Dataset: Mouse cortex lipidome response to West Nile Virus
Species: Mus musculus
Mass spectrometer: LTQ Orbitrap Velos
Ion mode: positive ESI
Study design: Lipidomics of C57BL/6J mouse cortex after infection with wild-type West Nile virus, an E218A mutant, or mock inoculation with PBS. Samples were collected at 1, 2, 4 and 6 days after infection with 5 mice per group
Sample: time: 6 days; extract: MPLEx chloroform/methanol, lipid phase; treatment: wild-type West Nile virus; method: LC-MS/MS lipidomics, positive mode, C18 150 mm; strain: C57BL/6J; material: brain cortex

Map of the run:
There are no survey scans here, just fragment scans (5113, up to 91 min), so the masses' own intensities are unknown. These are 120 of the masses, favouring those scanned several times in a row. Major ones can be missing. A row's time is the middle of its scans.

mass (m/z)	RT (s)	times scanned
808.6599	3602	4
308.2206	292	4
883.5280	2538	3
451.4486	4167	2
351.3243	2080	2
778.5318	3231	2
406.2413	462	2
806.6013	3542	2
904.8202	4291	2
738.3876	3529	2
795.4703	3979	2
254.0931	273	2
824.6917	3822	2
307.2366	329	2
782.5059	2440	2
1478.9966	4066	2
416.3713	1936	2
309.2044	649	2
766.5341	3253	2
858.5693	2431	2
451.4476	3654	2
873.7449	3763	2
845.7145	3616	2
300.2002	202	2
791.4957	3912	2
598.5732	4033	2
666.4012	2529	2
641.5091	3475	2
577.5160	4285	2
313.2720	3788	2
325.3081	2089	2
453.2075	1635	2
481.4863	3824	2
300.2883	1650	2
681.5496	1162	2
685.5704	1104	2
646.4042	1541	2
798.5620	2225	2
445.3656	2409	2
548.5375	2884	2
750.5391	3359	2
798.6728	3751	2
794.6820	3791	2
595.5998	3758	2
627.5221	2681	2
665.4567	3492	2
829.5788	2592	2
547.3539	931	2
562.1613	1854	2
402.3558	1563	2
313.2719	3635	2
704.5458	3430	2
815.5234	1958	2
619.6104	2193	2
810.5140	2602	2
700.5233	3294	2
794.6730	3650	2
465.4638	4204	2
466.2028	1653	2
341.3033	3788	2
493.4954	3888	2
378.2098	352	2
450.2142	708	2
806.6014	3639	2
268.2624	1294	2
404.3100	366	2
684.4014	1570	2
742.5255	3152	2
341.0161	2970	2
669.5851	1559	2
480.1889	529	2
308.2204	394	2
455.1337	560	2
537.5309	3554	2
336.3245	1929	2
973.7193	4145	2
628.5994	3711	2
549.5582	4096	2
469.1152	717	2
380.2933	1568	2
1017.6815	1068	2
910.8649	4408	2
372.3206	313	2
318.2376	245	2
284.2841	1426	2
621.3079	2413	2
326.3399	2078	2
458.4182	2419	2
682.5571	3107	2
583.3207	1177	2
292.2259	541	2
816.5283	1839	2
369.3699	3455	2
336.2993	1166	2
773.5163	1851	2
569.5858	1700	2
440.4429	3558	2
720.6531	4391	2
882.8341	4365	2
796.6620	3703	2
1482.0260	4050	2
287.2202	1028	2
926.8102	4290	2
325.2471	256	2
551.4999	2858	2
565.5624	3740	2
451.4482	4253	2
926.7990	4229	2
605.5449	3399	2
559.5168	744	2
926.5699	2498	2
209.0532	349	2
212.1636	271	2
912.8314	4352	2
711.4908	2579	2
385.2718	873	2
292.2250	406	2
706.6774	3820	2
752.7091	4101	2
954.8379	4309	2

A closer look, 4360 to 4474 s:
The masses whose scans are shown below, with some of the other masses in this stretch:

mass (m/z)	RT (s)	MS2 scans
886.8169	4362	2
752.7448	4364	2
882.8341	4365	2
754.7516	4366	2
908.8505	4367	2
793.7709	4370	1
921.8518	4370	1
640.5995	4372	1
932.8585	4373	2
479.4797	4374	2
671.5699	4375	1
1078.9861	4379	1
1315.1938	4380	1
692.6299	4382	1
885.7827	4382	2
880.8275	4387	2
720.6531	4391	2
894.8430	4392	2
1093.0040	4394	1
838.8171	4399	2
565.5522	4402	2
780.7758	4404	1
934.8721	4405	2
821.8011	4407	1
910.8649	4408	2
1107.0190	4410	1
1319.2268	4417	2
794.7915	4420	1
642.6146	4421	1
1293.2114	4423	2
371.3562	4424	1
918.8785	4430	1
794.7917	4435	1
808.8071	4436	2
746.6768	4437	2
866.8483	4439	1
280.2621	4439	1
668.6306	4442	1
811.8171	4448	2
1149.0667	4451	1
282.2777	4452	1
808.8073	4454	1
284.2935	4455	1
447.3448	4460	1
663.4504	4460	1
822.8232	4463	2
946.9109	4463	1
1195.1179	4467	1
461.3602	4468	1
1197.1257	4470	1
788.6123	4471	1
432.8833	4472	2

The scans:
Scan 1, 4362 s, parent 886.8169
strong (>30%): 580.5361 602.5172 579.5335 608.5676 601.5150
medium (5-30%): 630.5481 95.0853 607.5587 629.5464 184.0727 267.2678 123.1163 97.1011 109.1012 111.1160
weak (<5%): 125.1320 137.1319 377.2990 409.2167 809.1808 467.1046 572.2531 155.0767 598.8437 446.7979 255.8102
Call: Peaks explained: 629.5464 C41H73O4+, 601.5150 C39H69O4+, 579.5335 C37H71O4+, 95.0853 C7H11+. Ion formula probably C57H108NO5+.

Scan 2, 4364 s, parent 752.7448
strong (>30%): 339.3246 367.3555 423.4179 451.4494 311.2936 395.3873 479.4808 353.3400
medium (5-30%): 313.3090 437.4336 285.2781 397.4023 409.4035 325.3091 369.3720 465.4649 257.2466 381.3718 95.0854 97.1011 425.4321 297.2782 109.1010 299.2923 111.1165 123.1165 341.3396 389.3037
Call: Peaks explained: 367.3555 C24H47O2+, 339.3246 C22H43O2+. Likely formula C48H94O4 ([M+NH4]+, ion C48H98NO4+).

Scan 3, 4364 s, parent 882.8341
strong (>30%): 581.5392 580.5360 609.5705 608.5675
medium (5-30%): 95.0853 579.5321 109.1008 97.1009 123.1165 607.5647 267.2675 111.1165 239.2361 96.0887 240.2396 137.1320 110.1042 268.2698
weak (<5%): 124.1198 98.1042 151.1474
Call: Ion formula probably C55H110NO6+. What was isolated is the M+2 isotope of that ion.

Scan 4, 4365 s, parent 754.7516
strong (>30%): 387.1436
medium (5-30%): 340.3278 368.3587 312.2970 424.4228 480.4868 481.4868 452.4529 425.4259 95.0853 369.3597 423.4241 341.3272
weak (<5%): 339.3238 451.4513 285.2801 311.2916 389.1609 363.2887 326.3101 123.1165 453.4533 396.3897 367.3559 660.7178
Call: Ion formula probably C48H98NO4+. What was isolated is the M+2 isotope of that ion.

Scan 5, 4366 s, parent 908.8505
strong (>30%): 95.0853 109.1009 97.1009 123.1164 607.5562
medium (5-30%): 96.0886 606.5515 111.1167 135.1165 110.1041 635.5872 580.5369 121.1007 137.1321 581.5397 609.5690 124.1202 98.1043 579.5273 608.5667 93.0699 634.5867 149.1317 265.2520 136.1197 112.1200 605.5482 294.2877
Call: Ion formula probably C57H112NO6+.

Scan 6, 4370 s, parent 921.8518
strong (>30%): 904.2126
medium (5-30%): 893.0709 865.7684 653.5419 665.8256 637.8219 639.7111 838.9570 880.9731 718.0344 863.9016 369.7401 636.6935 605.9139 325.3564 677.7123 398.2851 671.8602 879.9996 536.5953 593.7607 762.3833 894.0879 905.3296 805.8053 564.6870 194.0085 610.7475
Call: Ion formula probably C57H113N2O6+. This ion alone may not settle the call.

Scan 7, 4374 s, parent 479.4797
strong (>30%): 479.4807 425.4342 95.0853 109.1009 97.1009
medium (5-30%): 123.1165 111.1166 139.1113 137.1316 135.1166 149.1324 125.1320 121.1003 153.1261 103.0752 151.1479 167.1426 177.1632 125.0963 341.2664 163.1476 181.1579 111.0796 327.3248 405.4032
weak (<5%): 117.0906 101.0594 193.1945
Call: Assigned product ions: 425.4342 C28H57O2+, 109.1009 C8H13+, 97.1009 C7H13+, 95.0853 C7H11+. Ion formula probably C32H63O2+.

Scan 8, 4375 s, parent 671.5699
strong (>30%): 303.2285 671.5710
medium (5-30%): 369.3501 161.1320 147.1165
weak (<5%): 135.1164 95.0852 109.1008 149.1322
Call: Fragment formulas: 303.2285 C18H32NaO2+, 161.1320 C12H17+. Level 3: C45H76O2 | [M+Na]+ | CE 18:2 or isomer.

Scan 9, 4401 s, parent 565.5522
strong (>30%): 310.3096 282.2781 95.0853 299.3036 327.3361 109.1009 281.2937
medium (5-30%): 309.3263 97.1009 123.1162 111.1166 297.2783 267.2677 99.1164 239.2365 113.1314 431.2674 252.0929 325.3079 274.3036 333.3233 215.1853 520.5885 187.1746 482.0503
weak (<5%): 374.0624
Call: Ion formula probably C37H73O3+. A better scan would help confirm this.

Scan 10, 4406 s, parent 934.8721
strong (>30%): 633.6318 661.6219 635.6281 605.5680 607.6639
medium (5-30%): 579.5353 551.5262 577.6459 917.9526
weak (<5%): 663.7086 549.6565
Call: Ion formula probably C59H116NO6+. A better scan would help confirm this.

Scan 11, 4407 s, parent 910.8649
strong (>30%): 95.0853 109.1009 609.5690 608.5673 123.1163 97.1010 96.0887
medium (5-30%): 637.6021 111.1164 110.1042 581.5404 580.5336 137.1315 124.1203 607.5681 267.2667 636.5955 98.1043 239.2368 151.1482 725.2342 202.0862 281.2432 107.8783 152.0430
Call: Ion formula probably C57H114NO6+. Class: Glycerolipids. What was isolated is the M+2 isotope of that ion.

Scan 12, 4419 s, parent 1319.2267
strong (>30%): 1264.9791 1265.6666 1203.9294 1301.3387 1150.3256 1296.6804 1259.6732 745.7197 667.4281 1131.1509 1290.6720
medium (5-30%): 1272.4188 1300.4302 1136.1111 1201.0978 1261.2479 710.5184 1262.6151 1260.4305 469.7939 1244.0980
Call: Ion formula probably C90H160NO4+. This ion alone may not settle the call.

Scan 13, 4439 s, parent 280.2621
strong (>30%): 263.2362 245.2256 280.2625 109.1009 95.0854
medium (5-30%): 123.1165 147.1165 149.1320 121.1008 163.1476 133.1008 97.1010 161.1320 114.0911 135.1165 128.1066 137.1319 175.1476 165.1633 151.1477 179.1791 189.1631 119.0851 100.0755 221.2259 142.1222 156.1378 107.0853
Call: Fragment formulas: 263.2362 C18H31O+, 245.2256 C18H29+, 109.1009 C8H13+, 95.0854 C7H11+. Likely formula C18H33NO ([M+H]+, ion C18H34NO+). Class: Fatty Acyls.

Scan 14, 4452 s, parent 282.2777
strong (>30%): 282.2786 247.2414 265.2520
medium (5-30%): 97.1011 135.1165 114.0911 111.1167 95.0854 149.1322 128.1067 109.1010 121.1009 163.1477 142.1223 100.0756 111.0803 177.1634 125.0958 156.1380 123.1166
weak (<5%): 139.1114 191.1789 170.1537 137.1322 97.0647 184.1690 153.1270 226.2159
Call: Fragments: 265.2520 C18H33O+, 247.2414 C18H31+, 135.1165 C10H15+, 114.0911 C6H12NO+, 111.1167 C8H15+, 97.1011 C7H13+. A weak lead: FA 18:1 amide, C18H35NO, [M+H]+.

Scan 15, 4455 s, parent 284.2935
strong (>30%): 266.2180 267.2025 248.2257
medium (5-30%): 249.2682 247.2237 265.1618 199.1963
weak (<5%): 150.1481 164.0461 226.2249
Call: Ion formula probably C18H38NO+. Some main peaks are unassigned, so the spectrum may be mixed.

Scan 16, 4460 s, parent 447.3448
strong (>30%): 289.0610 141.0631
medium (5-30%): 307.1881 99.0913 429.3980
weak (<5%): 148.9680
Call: Ion formula probably C28H47O4+. A better scan would help confirm this. Some main peaks are unassigned, so the spectrum may be mixed.

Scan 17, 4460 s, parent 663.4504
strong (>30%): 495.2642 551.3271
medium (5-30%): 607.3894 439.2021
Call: Assigned product ions: 551.3271 C34H48O4P+, 495.2642 C30H40O4P+. Likely Tris(2,4-di-tert-butylphenyl)phosphate, CC(C)(C)c1ccc(OP(=O)(Oc2ccc(C(C)(C)C)cc2C(C)(C)C)Oc2ccc(C(C)(C)C)cc2C(C)(C)C)c(C(C)(C)C)c1 (C42H63O4P, [M+H]+). Class: Organic phosphoric acids and derivatives.
Chance of each structure for C42H63O4P [M+H]+:
  Tris(2,4-di-tert-butylphenyl)phosphate, CC(C)(C)c1ccc(OP(=O)(Oc2ccc(C(C)(C)C)cc2C(C)(C)C)Oc2ccc(C(C)(C)C)cc2C(C)(C)C)c(C(C)(C)C)c1 (0.80)
  tris(3,5-ditert-butylphenyl) phosphate, CC(C)(C)c1cc(OP(=O)(Oc2cc(C(C)(C)C)cc(C(C)(C)C)c2)Oc2cc(C(C)(C)C)cc(C(C)(C)C)c2)cc(C(C)(C)C)c1 (0.04)
  something else (0.16)

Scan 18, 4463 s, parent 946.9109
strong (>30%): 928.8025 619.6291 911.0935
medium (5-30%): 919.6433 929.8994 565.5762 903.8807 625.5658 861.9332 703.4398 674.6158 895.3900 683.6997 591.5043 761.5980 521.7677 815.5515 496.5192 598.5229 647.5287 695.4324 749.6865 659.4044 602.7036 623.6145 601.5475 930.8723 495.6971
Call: Ion formula probably C61H120NO5+.

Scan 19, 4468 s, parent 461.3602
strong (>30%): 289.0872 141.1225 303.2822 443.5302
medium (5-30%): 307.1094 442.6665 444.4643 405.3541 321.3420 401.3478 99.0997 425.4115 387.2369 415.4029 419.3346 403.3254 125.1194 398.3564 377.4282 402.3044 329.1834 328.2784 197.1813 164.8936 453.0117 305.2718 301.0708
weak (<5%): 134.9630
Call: Ion formula C29H49O4+; adduct and structure open. A better scan would help confirm this. Some main peaks are unassigned, so the spectrum may be mixed.

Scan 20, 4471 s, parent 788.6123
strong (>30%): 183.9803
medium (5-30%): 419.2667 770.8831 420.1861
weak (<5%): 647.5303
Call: Ion formula C44H87NO8P+; adduct and structure open. A better scan would help confirm this.

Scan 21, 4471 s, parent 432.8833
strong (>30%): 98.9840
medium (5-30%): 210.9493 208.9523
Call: Reads as inorganic or metal-containing ion.

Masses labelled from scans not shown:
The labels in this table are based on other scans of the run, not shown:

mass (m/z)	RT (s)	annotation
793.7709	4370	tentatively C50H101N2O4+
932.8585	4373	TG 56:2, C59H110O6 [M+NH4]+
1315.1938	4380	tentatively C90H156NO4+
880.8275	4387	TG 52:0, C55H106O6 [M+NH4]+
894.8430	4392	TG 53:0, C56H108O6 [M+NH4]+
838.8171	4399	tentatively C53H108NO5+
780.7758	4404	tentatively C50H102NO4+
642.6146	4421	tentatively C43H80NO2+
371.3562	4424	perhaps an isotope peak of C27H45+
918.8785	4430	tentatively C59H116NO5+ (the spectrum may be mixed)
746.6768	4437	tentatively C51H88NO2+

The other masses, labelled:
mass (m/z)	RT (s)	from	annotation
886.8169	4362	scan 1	tentatively C57H108NO5+
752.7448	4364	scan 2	probably C48H94O4 [M+NH4]+
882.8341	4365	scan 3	perhaps an isotope peak of C55H110NO6+
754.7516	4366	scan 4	perhaps an isotope peak of C48H98NO4+
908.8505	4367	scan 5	perhaps an isotope peak of C57H112NO6+
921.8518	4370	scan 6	tentatively C57H113N2O6+
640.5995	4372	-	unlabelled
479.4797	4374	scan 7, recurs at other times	tentatively C32H63O2+ (perhaps background, or a peak's tail)
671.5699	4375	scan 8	tentatively CE 18:2 or an isomer, C45H76O2 [M+Na]+
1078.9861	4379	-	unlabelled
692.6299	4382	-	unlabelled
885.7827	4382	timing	probably [M+Na]+ of the molecule that gives 880.8275 (TG 52:0)
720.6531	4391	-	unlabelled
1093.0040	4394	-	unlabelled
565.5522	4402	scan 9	tentatively C37H73O3+
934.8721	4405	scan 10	tentatively C59H116NO6+
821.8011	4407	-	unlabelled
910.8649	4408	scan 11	perhaps an isotope peak of C57H114NO6+
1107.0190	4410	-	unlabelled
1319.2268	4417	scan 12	tentatively C90H160NO4+
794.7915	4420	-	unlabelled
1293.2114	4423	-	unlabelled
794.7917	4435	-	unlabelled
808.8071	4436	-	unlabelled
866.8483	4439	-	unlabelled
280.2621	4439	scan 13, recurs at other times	probably C18H33NO [M+H]+ (perhaps background, or a peak's tail)
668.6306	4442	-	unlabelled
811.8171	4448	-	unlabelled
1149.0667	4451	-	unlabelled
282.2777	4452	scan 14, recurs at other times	tentatively FA 18:1 amide, C18H35NO [M+H]+, usually a lab contaminant (perhaps background, or a peak's tail)
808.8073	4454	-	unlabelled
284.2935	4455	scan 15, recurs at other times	tentatively C18H38NO+ (the spectrum may be mixed) (perhaps background, or a peak's tail)
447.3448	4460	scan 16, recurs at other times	tentatively C28H47O4+ (the spectrum may be mixed) (perhaps background, or a peak's tail)
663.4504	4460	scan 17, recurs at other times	likely Tris(2,4-di-tert-butylphenyl)phosphate, C42H63O4P [M+H]+, usually a lab contaminant (perhaps background, or a peak's tail)
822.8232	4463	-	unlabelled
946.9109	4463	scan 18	tentatively C61H120NO5+
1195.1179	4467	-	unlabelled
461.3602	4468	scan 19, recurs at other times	probably C29H49O4+ (the spectrum may be mixed) (perhaps background, or a peak's tail)
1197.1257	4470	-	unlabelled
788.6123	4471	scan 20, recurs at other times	probably C44H87NO8P+ (perhaps background, or a peak's tail)
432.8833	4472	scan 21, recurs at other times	probably an inorganic or metal-containing ion (perhaps background, or a peak's tail)

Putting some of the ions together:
- At 4387 s, 2 masses probably come from one molecule, TG 52:0 (C55H106O6): 880.8275 [M+NH4]+ and 885.7827 [M+Na]+.